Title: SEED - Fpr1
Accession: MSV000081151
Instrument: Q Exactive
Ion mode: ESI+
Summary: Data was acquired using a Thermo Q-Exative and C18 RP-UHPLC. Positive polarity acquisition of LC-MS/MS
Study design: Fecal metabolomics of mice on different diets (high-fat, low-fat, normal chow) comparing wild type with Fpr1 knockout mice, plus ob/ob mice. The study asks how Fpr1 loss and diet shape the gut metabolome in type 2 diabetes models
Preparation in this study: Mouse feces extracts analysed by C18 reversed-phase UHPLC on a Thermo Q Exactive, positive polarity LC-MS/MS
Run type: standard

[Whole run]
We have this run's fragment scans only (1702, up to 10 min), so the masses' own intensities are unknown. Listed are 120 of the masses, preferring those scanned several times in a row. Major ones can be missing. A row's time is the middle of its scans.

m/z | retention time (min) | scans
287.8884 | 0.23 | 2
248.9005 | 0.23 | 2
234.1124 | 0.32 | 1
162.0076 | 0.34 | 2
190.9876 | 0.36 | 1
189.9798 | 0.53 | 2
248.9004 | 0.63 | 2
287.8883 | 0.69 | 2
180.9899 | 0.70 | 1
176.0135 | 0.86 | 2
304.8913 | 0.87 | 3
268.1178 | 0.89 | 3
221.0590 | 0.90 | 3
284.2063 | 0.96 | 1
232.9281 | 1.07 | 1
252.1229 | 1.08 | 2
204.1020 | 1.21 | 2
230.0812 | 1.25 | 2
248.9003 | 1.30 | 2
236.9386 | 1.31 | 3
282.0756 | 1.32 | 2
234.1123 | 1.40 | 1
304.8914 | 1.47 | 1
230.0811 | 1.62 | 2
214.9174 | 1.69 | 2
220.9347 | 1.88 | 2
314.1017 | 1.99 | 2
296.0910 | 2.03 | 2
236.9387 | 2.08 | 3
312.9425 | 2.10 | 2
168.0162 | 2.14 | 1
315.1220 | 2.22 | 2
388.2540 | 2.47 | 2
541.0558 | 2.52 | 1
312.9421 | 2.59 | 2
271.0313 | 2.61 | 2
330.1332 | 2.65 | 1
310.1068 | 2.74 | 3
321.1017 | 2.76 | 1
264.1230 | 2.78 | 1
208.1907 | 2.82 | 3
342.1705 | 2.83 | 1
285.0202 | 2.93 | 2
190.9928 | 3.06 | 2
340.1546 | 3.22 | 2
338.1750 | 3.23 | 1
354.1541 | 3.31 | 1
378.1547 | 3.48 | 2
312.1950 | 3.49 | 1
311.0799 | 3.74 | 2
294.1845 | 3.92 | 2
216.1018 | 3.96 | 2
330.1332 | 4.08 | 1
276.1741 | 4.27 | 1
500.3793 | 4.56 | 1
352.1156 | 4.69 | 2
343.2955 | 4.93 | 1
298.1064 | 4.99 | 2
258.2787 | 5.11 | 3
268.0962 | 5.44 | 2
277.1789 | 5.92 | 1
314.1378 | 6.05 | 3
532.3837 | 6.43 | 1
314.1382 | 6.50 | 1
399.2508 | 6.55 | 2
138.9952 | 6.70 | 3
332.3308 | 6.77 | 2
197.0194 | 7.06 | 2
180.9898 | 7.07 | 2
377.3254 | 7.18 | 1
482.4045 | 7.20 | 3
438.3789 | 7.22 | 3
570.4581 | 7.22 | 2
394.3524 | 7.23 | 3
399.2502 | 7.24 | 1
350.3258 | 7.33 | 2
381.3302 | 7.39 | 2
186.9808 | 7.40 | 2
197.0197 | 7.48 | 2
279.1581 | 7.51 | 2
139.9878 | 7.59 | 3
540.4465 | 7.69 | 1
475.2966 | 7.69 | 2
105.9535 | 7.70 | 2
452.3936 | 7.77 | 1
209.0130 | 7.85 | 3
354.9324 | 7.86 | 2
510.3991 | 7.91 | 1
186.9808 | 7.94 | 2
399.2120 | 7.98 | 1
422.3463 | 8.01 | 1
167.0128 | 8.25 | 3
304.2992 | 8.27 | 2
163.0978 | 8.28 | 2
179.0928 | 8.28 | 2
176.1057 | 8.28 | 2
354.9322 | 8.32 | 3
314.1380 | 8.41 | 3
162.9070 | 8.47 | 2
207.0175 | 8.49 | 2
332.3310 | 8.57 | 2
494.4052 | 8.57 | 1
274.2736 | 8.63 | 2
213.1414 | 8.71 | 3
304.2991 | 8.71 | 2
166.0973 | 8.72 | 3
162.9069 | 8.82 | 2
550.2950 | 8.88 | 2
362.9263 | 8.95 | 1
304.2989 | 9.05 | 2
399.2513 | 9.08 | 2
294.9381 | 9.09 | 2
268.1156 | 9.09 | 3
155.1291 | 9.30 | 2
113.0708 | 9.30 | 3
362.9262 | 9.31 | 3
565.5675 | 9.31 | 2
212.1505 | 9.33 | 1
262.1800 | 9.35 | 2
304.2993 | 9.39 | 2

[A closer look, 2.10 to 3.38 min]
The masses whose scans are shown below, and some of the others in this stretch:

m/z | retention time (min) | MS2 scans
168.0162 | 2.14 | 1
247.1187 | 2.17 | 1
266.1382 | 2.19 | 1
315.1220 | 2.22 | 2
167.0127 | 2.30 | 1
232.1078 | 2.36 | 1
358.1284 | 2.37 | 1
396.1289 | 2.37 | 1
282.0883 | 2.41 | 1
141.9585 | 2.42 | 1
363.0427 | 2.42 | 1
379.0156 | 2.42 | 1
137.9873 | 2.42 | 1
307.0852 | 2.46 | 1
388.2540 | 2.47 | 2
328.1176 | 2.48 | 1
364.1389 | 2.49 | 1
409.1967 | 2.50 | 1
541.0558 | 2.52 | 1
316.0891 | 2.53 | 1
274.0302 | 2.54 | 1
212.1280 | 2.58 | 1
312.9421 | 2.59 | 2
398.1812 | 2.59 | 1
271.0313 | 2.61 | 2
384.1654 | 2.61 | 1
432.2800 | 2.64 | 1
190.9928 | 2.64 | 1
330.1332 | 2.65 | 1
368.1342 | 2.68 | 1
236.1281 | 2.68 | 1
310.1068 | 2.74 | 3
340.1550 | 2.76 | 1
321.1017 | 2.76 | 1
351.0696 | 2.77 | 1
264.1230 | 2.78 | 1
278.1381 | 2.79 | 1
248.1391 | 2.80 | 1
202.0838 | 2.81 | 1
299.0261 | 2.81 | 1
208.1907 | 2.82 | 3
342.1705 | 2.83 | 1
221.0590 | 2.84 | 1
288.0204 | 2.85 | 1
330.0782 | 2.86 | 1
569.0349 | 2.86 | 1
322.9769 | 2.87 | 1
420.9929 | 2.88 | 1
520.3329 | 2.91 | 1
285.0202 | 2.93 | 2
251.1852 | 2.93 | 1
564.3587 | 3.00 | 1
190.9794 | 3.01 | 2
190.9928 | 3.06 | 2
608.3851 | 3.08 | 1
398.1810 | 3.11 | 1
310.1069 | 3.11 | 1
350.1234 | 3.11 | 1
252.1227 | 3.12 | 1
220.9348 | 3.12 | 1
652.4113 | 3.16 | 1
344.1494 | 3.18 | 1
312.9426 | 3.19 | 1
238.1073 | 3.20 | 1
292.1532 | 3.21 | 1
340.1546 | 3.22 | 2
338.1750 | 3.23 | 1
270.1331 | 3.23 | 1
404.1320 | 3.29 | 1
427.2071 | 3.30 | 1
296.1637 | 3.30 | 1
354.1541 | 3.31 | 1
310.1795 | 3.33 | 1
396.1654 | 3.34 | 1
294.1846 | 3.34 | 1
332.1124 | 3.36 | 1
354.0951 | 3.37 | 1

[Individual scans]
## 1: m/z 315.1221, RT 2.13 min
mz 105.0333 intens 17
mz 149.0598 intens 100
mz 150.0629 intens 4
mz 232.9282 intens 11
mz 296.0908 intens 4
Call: [M+H]+ of C18H18O5; probably Diethylene glycol dibenzoate, O=C(OCCOCCOC(=O)c1ccccc1)c1ccccc1 or a near isomer.
Annotated peaks:
105.0333 C7H5O+
149.0598 C9H9O2+
Possible structures for C18H18O5 [M+H]+ (probability):
0.42 Diethylene glycol dibenzoate, O=C(OCCOCCOC(=O)c1ccccc1)c1ccccc1
0.58 not listed

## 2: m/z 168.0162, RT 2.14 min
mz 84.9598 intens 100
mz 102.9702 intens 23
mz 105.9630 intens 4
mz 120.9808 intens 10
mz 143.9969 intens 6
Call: Likely inorganic or metal-containing ion.

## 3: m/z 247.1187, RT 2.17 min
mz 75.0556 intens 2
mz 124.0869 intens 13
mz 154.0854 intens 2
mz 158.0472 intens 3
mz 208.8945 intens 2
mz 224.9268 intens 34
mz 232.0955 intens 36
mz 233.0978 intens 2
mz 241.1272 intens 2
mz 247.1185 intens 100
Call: Tentative composition C12H15N4O2+.
Annotated peaks:
75.0556 C2H7N2O+
124.0869 C6H10N3+
154.0854 C8H12NO2+ (C4H3N3 lost)
232.0955 C11H12N4O2+•
247.1185 precursor

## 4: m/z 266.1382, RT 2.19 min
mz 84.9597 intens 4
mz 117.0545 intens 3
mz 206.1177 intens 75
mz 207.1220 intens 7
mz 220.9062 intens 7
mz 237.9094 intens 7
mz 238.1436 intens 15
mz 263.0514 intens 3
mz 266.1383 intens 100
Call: Tentative composition C14H20NO4+.
Annotated peaks:
117.0545 C5H9O3+
206.1177 C12H16NO2+ (C2H4O2 lost)
238.1436 C13H20NO3+ (CO lost)
266.1383 precursor

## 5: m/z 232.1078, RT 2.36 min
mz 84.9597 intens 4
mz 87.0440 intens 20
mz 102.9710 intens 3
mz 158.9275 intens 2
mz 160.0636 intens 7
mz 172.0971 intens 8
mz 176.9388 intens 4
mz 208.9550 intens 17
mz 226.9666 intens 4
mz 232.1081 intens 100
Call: Ion C12H14N3O2+, likely [M+H]+ of C12H13N3O2; structure open.

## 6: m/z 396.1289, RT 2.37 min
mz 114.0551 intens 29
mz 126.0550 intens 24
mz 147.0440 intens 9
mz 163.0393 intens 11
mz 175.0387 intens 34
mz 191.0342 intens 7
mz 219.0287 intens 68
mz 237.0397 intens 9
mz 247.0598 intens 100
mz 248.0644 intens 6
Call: Tentative formulas, best first: C18H22NO9+, score 0.75; C19H26NO4S2+, score 0.11. If C18H22NO9+: fragments: 247.0598 C13H11O5+, 237.0397 C11H9O6+, 219.0287 C11H7O5+, 191.0342 C10H7O4+, 175.0387 C10H7O3+, 163.0393 C9H7O3+, 147.0440 C9H7O2+. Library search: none.

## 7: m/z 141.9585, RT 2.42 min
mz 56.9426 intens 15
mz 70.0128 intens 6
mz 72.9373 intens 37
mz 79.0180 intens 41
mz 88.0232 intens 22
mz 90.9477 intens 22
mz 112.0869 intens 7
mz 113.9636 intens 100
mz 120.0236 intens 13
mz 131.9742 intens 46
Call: Likely inorganic or metal-containing ion.

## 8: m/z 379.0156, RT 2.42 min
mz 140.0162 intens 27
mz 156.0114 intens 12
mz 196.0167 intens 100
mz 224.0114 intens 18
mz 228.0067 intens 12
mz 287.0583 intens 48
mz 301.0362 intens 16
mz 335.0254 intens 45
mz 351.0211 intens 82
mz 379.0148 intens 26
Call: Neutral losses: CO to 351.0211, CO2 to 335.0254. No confident formula. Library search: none.

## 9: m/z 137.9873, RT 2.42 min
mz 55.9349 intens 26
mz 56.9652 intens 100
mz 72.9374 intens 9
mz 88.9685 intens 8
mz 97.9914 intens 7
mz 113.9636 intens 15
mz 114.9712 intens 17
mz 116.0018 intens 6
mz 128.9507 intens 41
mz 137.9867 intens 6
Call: Likely inorganic or metal-containing ion.

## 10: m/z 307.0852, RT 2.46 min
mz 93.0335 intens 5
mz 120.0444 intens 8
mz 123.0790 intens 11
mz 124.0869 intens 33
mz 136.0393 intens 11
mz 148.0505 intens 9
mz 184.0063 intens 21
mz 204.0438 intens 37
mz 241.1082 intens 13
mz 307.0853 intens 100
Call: [M+H]+ of C13H14N4O3S, probably Cc1cc(C)nc(NS(=O)(=O)c2ccc(NC=O)cc2)n1. Likely class: Benzene and substituted derivatives.
Annotated peaks:
93.0335 C6H5O+
120.0444 C7H6NO+ (piece *c1ccc(NC=O)cc1)
123.0790 C6H9N3+•
124.0869 C6H10N3+ (piece *Nc1nc(C)cc(C)n1)
136.0393 C7H6NO2+
148.0505 C7H6N3O+
184.0063 C7H6NO3S+ (piece *S(=O)(=O)c1ccc(NC=O)cc1)
204.0438 C6H10N3O3S+
241.1082 C13H13N4O+ (H2O2S lost)
307.0853 precursor
Possible structures for C13H14N4O3S [M+H]+ (probability):
0.73 Cc1cc(C)nc(NS(=O)(=O)c2ccc(NC=O)cc2)n1
0.27 not listed

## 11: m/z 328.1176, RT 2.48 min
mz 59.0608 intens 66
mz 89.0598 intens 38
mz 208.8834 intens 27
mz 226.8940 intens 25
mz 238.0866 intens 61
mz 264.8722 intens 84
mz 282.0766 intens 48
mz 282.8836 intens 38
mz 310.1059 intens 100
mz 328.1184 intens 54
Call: Ion C18H18NO5+, likely [M+H]+ of C18H17NO5; structure open.

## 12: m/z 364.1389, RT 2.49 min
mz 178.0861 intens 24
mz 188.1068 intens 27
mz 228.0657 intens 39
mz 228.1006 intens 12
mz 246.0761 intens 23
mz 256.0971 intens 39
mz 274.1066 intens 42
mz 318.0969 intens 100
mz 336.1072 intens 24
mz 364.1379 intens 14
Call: Ion C18H22NO7+, likely [M+H]+ of C18H21NO7; structure open.
Annotated peaks:
178.0861 C10H12NO2+
188.1068 C12H14NO+
228.0657 C13H10NO3+
228.1006 C14H14NO2+
246.0761 C13H12NO4+
256.0971 C15H14NO3+
274.1066 C15H16NO4+ (C3H6O3 lost)
318.0969 C16H16NO6+ (C2H6O lost)
336.1072 C16H18NO7+ (C2H4 lost)
364.1379 precursor

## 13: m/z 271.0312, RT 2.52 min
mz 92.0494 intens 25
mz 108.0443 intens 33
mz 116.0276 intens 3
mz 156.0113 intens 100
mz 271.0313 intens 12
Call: [M+H]+ of sulfamethizole (C9H10N4O2S2); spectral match. Cc1nnc(NS(=O)(=O)c2ccc(N)cc2)s1.
Annotated peaks:
92.0494 C6H6N+ (piece *c1ccc(N)cc1)
108.0443 C6H6NO+
116.0276 C3H6N3S+
156.0113 C6H6NO2S+ (piece *S(=O)(=O)c1ccc(N)cc1)
271.0313 precursor

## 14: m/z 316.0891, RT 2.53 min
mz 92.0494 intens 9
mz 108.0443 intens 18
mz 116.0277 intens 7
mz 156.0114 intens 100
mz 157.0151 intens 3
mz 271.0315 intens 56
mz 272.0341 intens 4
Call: Neutral losses: C2H7N to 271.0315. No confident formula. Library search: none.

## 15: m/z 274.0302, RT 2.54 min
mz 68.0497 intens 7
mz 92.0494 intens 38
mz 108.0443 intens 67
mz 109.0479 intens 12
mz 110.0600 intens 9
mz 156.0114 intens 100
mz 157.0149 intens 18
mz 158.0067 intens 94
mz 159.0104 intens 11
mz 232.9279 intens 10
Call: No confident formula. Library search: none.

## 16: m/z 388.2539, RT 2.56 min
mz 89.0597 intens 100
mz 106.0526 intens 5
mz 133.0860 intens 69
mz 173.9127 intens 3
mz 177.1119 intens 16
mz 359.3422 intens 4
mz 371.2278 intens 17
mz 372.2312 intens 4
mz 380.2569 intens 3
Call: [M+NH4]+ of C16H34O9: Octaethylene glycol, OCCOCCOCCOCCOCCOCCOCCOCCO, or an isomer much like it. Likely class: Organooxygen compounds.
Annotated peaks:
89.0597 C4H9O2+
133.0860 C6H13O3+
177.1119 C8H17O4+
371.2278 C16H35O9+ (NH3 lost)
Possible structures for C16H34O9 [M+NH4]+ (probability):
0.45 Octaethylene glycol, OCCOCCOCCOCCOCCOCCOCCOCCO
0.55 not listed

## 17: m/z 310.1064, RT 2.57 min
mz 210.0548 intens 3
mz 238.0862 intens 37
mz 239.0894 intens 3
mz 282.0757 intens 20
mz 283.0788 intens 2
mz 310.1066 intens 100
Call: Tentative composition C18H16NO4+.
Annotated peaks:
210.0548 C13H8NO2+
238.0862 C15H12NO2+ (C3H4O2 lost)
282.0757 C16H12NO4+ (C2H4 lost)
310.1066 precursor

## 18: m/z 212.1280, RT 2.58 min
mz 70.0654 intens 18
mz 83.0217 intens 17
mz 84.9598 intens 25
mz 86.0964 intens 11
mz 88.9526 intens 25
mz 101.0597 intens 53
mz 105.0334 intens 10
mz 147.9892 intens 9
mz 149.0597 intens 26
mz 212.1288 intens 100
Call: Tentative composition C11H18NO3+.
Annotated peaks:
70.0654 C4H8N+
86.0964 C5H12N+
101.0597 C5H9O2+
105.0334 C7H5O+
149.0597 C9H9O2+
212.1288 precursor

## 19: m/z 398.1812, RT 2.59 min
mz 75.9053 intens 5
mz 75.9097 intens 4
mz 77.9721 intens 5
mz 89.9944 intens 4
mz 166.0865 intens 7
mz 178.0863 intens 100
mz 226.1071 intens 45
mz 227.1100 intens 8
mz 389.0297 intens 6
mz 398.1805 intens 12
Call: Tentative formulas, best first: C19H28NO8+, score 0.21. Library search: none.

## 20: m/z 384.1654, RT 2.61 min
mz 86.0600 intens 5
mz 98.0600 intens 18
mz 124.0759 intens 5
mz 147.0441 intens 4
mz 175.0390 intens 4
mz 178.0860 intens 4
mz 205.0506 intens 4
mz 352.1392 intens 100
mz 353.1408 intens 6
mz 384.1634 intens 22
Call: Neutral losses: CH4O to 352.1392. Tentative formulas, best first: C18H26NO8+, score 0.44. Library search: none.

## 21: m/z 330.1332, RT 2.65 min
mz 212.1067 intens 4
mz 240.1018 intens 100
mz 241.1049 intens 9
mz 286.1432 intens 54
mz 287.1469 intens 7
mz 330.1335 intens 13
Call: Ion C18H20NO5+, likely [M+H]+ of C18H19NO5; structure open.
Annotated peaks:
212.1067 C14H14NO+
240.1018 C15H14NO2+ (C3H6O3 lost)
286.1432 C17H20NO3+ (CO2 lost)
330.1335 precursor

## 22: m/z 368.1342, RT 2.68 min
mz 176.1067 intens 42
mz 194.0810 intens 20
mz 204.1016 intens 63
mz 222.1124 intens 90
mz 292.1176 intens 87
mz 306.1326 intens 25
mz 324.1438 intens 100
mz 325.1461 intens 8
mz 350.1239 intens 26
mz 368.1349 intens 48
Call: Ion C17H22NO8+, likely [M+H]+ of C17H21NO8; structure open.
Annotated peaks:
176.1067 C11H14NO+
194.0810 C10H12NO3+
204.1016 C12H14NO2+
222.1124 C12H16NO3+
292.1176 C15H18NO5+ (C2H4O3 lost)
306.1326 C16H20NO5+ (CH2O3 lost)
324.1438 C16H22NO6+ (CO2 lost)
350.1239 C17H20NO7+ (H2O lost)
368.1349 precursor

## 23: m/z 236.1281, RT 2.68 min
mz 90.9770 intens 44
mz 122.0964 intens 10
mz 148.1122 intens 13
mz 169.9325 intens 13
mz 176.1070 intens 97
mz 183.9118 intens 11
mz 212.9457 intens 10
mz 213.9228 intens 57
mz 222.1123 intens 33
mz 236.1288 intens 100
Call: Ion C13H18NO3+, likely [M+H]+ of C13H17NO3; structure open.
Annotated peaks:
122.0964 C8H12N+
148.1122 C10H14N+ (C3H4O3 lost)
176.1070 C11H14NO+ (C2H4O2 lost)
222.1123 C12H16NO3+ (CH2 lost)
236.1288 precursor

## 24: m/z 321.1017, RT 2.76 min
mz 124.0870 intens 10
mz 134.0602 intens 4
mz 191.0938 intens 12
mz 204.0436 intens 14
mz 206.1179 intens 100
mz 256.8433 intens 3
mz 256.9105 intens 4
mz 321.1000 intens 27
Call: [M+H]+ of C14H16N4O3S, probably N4-Acetylsulfamethazine, CC(=O)Nc1ccc(S(=O)(=O)Nc2nc(C)cc(C)n2)cc1. Likely class: Benzene and substituted derivatives.
Annotated peaks:
124.0870 C6H10N3+ (piece *Nc1nc(C)cc(C)n1)
204.0436 C6H10N3O3S+
206.1179 C12H16NO2+
321.1000 precursor
Possible structures for C14H16N4O3S [M+H]+ (probability):
0.73 N4-Acetylsulfamethazine, CC(=O)Nc1ccc(S(=O)(=O)Nc2nc(C)cc(C)n2)cc1
0.07 CC(=O)Nc1ccc(S(=O)(=O)Nc2cc(C)nc(C)n2)cc1
0.20 not listed

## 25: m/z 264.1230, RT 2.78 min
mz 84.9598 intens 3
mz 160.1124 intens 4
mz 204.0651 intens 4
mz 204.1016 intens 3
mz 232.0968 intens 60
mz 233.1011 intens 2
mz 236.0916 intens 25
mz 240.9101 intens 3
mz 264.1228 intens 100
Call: Ion C14H18NO4+, likely [M+H]+ of C14H17NO4; structure open.
Annotated peaks:
160.1124 C11H14N+
204.0651 C11H10NO3+ (C3H8O lost)
204.1016 C12H14NO2+ (C2H4O2 lost)
232.0968 C13H14NO3+ (CH4O lost)
236.0916 C12H14NO4+ (C2H4 lost)
264.1228 precursor

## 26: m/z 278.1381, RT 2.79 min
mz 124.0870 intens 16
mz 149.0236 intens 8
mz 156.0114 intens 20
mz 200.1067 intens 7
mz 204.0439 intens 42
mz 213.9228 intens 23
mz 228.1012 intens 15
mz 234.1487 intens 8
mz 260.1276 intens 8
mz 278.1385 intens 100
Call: Composition C15H20NO4+; not identified further. This scan alone may not settle the call.

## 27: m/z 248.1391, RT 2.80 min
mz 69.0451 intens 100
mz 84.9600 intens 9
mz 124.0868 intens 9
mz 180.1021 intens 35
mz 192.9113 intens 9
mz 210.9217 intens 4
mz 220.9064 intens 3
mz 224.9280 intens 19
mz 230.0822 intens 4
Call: Ion C13H18N3O2+, likely [M+H]+ of C13H17N3O2; structure open.
Annotated peaks:
69.0451 C3H5N2+
124.0868 C6H10N3+
180.1021 C10H14NO2+ (C3H4N2 lost)

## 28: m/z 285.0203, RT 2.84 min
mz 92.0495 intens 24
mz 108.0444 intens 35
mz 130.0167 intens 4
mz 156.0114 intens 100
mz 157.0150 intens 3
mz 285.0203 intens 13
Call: Putatively Sulfachloropyridazine (C10H9ClN4O2S, [M+H]+): Nc1ccc(S(=O)(=O)Nc2ccc(Cl)nn2)cc1.
Annotated peaks:
92.0495 C6H6N+ (piece *c1ccc(N)cc1)
108.0444 C6H6NO+
130.0167 C4H5ClN3+ (piece *Nc1ccc(Cl)nn1)
156.0114 C6H6NO2S+ (piece *S(=O)(=O)c1ccc(N)cc1)
285.0203 precursor

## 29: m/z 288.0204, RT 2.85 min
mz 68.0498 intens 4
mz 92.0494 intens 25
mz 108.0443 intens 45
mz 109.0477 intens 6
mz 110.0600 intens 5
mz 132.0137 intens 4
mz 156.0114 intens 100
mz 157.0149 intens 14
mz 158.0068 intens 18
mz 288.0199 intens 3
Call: [M+H]+ of C10H10ClN3O3S; best candidate, uncertain: Cc1onc(NS(=O)(=O)c2ccc(N)cc2)c1Cl.
Annotated peaks:
68.0498 C4H6N+
92.0494 C6H6N+
108.0443 C6H6NO+
110.0600 C6H8NO+
156.0114 C6H6NO2S+
288.0199 precursor
Possible structures for C10H10ClN3O3S [M+H]+ (probability):
0.67 Cc1onc(NS(=O)(=O)c2ccc(N)cc2)c1Cl
0.33 not listed

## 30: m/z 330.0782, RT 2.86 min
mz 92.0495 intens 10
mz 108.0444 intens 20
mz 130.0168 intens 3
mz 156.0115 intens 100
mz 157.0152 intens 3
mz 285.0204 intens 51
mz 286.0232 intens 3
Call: Neutral losses: C2H7N to 285.0204. Tentative formulas, best first: C17H16NO4S+, score 0.38. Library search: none.

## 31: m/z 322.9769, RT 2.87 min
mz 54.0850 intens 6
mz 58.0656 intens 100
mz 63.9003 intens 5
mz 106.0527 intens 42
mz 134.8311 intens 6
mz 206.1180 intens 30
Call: Appears at about the same time as scan 28, and together they fit one molecule, C10H9ClN4O2S, as [M+H]+ there and [M+K]+ here. The ion is then C10H9ClKN4O2S+.

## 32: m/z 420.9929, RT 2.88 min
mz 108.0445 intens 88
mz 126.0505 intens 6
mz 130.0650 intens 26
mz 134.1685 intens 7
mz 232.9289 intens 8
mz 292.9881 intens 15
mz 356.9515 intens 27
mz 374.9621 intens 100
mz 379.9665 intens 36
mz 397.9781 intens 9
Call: Likely inorganic or metal-containing ion.

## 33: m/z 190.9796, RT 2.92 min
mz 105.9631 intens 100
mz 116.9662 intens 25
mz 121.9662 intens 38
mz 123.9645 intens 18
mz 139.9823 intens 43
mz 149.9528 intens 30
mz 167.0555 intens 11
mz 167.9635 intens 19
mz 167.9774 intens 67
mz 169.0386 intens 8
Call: Likely inorganic or metal-containing ion.

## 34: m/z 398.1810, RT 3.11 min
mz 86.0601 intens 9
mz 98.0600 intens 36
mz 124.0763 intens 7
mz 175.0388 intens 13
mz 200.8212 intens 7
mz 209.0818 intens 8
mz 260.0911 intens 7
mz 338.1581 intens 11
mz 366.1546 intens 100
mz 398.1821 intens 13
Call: Neutral losses: CH4O to 366.1546. No confident formula. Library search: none.

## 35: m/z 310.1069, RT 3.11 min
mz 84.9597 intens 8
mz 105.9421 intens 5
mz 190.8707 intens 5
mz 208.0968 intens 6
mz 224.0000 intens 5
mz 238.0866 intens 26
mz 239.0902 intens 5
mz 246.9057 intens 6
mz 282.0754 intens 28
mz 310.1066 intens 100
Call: Ion C18H16NO4+, likely [M+H]+ of C18H15NO4; structure open.
Annotated peaks:
238.0866 C15H12NO2+ (C3H4O2 lost)
282.0754 C16H12NO4+ (C2H4 lost)
310.1066 precursor
Possible structures for C18H15NO4 [M+H]+ (probability):
0.34 ethyl 4-(1,3-dioxo-4H-isoquinolin-2-yl)benzoate, CCOC(=O)c1ccc(N2C(=O)Cc3ccccc3C2=O)cc1
0.07 ethyl 2-(4-hydroxyphenyl)-4-oxoquinoline-1-carboxylate, CCOC(=O)n1c(-c2ccc(O)cc2)cc(=O)c2ccccc21
0.59 not listed

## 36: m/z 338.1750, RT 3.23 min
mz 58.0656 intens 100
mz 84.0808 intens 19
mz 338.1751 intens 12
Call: [M+H]+ of C21H23NO3; a weak lead is Olopatadine, CN(C)CCC=C1c2ccccc2COc2ccc(CC(=O)O)cc21 or something close to it.
Annotated peaks:
58.0656 C3H8N+
84.0808 C5H10N+
338.1751 precursor
Possible structures for C21H23NO3 [M+H]+ (probability):
0.46 Olopatadine, CN(C)CCC=C1c2ccccc2COc2ccc(CC(=O)O)cc21
0.54 not listed

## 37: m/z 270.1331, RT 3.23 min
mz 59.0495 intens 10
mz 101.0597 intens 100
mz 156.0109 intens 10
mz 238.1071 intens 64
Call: Ion C13H20NO5+, likely [M+H]+ of C13H19NO5; structure open.
Annotated peaks:
59.0495 C3H7O+
101.0597 C5H9O2+
238.1071 C12H16NO4+ (CH4O lost)

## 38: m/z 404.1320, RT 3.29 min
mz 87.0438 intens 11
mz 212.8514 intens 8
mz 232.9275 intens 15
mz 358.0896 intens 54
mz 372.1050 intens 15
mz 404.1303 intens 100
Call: Neutral losses: CH4O to 372.1050, C2H6O to 358.0896. No confident formula. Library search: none.

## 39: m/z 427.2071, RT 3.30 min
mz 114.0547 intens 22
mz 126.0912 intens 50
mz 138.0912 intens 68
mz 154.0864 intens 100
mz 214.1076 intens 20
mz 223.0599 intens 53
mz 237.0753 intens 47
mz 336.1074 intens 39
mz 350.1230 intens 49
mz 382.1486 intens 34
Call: Neutral losses: C2H7N to 382.1486. No confident formula. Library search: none.

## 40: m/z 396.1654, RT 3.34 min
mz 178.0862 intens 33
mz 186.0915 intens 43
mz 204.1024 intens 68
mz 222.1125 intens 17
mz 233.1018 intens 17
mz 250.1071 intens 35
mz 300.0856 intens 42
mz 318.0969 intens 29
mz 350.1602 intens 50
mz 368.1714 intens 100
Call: Ion C19H26NO8+, likely [M+H]+ of C19H25NO8; structure open.
Annotated peaks:
178.0862 C10H12NO2+
186.0915 C12H12NO+
204.1024 C12H14NO2+
222.1125 C12H16NO3+
233.1018 C10H17O6+
250.1071 C13H16NO4+
300.0856 C16H14NO5+
318.0969 C16H16NO6+
350.1602 C18H24NO6+ (CH2O2 lost)
368.1714 C18H26NO7+ (CO lost)

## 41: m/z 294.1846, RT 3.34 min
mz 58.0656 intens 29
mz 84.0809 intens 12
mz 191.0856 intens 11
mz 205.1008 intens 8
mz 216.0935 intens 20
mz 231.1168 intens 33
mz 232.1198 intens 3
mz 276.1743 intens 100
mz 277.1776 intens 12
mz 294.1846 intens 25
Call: [M+H]+ of C20H23NO, probably E-10-Hydroxyamitriptyline, CN(C)CCC=C1c2ccccc2CC(O)c2ccccc21.
Annotated peaks:
58.0656 C3H8N+ dimethyliminium
84.0809 C5H10N+
191.0856 C15H11+
205.1008 C16H13+ (C4H11NO lost)
216.0935 C17H12+•
231.1168 C18H15+
276.1743 C20H22N+ (H2O lost)
294.1846 precursor
Possible structures for C20H23NO [M+H]+ (probability):
0.73 E-10-Hydroxyamitriptyline, CN(C)CCC=C1c2ccccc2CC(O)c2ccccc21
0.05 CN(C)CCCC1(O)c2ccccc2C=Cc2ccccc21
0.22 not listed

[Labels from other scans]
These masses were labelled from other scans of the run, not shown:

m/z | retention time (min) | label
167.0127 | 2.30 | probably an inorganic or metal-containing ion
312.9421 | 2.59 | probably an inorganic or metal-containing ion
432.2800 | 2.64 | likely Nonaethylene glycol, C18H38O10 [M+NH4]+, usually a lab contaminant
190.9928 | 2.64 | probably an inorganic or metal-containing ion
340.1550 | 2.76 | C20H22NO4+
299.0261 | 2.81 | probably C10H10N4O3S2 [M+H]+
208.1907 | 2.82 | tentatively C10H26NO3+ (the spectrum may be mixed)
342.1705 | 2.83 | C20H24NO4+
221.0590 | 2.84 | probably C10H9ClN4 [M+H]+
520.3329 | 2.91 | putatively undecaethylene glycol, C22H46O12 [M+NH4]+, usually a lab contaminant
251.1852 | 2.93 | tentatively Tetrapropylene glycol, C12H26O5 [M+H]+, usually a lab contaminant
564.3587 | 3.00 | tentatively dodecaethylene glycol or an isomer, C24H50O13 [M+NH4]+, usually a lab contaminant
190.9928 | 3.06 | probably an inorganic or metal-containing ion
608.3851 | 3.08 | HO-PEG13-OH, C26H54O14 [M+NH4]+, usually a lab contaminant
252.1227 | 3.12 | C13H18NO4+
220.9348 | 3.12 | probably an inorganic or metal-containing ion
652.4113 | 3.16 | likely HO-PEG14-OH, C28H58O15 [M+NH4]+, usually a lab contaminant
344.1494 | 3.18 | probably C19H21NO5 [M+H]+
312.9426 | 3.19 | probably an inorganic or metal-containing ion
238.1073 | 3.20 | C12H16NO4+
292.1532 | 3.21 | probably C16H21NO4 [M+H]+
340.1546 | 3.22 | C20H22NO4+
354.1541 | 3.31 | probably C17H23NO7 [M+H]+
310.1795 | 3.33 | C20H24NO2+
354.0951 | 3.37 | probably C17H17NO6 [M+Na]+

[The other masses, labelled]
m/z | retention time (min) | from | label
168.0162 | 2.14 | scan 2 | probably an inorganic or metal-containing ion
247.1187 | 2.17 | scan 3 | tentatively C12H15N4O2+
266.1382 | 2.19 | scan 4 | tentatively C14H20NO4+
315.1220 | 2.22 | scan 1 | likely Diethylene glycol dibenzoate or an isomer, C18H18O5 [M+H]+, usually a lab contaminant
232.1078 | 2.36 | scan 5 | probably C12H13N3O2 [M+H]+
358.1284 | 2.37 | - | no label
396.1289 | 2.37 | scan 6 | no label
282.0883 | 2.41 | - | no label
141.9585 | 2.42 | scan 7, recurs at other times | probably an inorganic or metal-containing ion (perhaps background, or a peak's tail)
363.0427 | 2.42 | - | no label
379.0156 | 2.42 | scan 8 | no label
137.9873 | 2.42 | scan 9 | probably an inorganic or metal-containing ion
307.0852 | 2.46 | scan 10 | likely Cc1cc(C)nc(NS(=O)(=O)c2ccc(NC=O)cc2)n1, C13H14N4O3S [M+H]+
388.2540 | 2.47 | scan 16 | Octaethylene glycol or an isomer, C16H34O9 [M+NH4]+, usually a lab contaminant
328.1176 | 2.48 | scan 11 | probably C18H17NO5 [M+H]+
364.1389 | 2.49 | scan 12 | probably C18H21NO7 [M+H]+
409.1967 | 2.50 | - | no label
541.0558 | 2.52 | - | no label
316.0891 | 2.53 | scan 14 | no label
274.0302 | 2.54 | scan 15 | no label
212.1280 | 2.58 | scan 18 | tentatively C11H18NO3+
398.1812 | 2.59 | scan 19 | no label
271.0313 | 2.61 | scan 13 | putatively sulfamethizole, C9H10N4O2S2 [M+H]+, often an added standard
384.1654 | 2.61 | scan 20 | no label
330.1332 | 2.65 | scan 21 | probably C18H19NO5 [M+H]+
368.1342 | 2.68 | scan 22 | probably C17H21NO8 [M+H]+
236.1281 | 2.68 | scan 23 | probably C13H17NO3 [M+H]+
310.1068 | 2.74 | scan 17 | tentatively C18H16NO4+
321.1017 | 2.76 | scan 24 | likely N4-Acetylsulfamethazine, C14H16N4O3S [M+H]+
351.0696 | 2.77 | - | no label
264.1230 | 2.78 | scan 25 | probably C14H17NO4 [M+H]+
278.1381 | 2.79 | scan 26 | probably C15H20NO4+
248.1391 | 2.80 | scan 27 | probably C13H17N3O2 [M+H]+
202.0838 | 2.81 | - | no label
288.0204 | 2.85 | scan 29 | tentatively Cc1onc(NS(=O)(=O)c2ccc(N)cc2)c1Cl, C10H10ClN3O3S [M+H]+, often an added standard
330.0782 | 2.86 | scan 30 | no label
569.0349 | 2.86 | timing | probably [2M+H]+ of the molecule that gives 285.0202 (putatively Sulfachloropyridazine), often an added standard
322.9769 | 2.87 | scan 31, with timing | probably [M+K]+ of the molecule that gives 285.0202 (putatively Sulfachloropyridazine), often an added standard
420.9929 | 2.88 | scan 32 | probably an inorganic or metal-containing ion
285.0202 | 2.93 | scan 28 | putatively Sulfachloropyridazine, C10H9ClN4O2S [M+H]+, often an added standard
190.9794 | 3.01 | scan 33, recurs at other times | probably an inorganic or metal-containing ion (perhaps background, or a peak's tail)
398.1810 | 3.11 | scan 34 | no label
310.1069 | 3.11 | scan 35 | probably C18H15NO4 [M+H]+
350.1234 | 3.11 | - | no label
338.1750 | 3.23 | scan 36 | tentatively Olopatadine or an isomer, C21H23NO3 [M+H]+
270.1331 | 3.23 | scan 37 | probably C13H19NO5 [M+H]+
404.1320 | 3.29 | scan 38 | no label
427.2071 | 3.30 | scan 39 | no label
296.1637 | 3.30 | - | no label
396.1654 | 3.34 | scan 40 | probably C19H25NO8 [M+H]+
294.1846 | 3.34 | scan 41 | likely E-10-Hydroxyamitriptyline, C20H23NO [M+H]+
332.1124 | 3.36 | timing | probably [M+H]+ of the molecule that gives 354.0951 (C17H17NO6)

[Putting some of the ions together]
- At 2.93 min, 3 masses probably come from one molecule, putatively Sulfachloropyridazine (C10H9ClN4O2S), often an added standard: 285.0202 [M+H]+, 322.9769 [M+K]+ and 569.0349 [2M+H]+.
- At 3.37 min, 2 masses probably come from one molecule, C17H17NO6: 354.0951 [M+Na]+ and 332.1124 [M+H]+.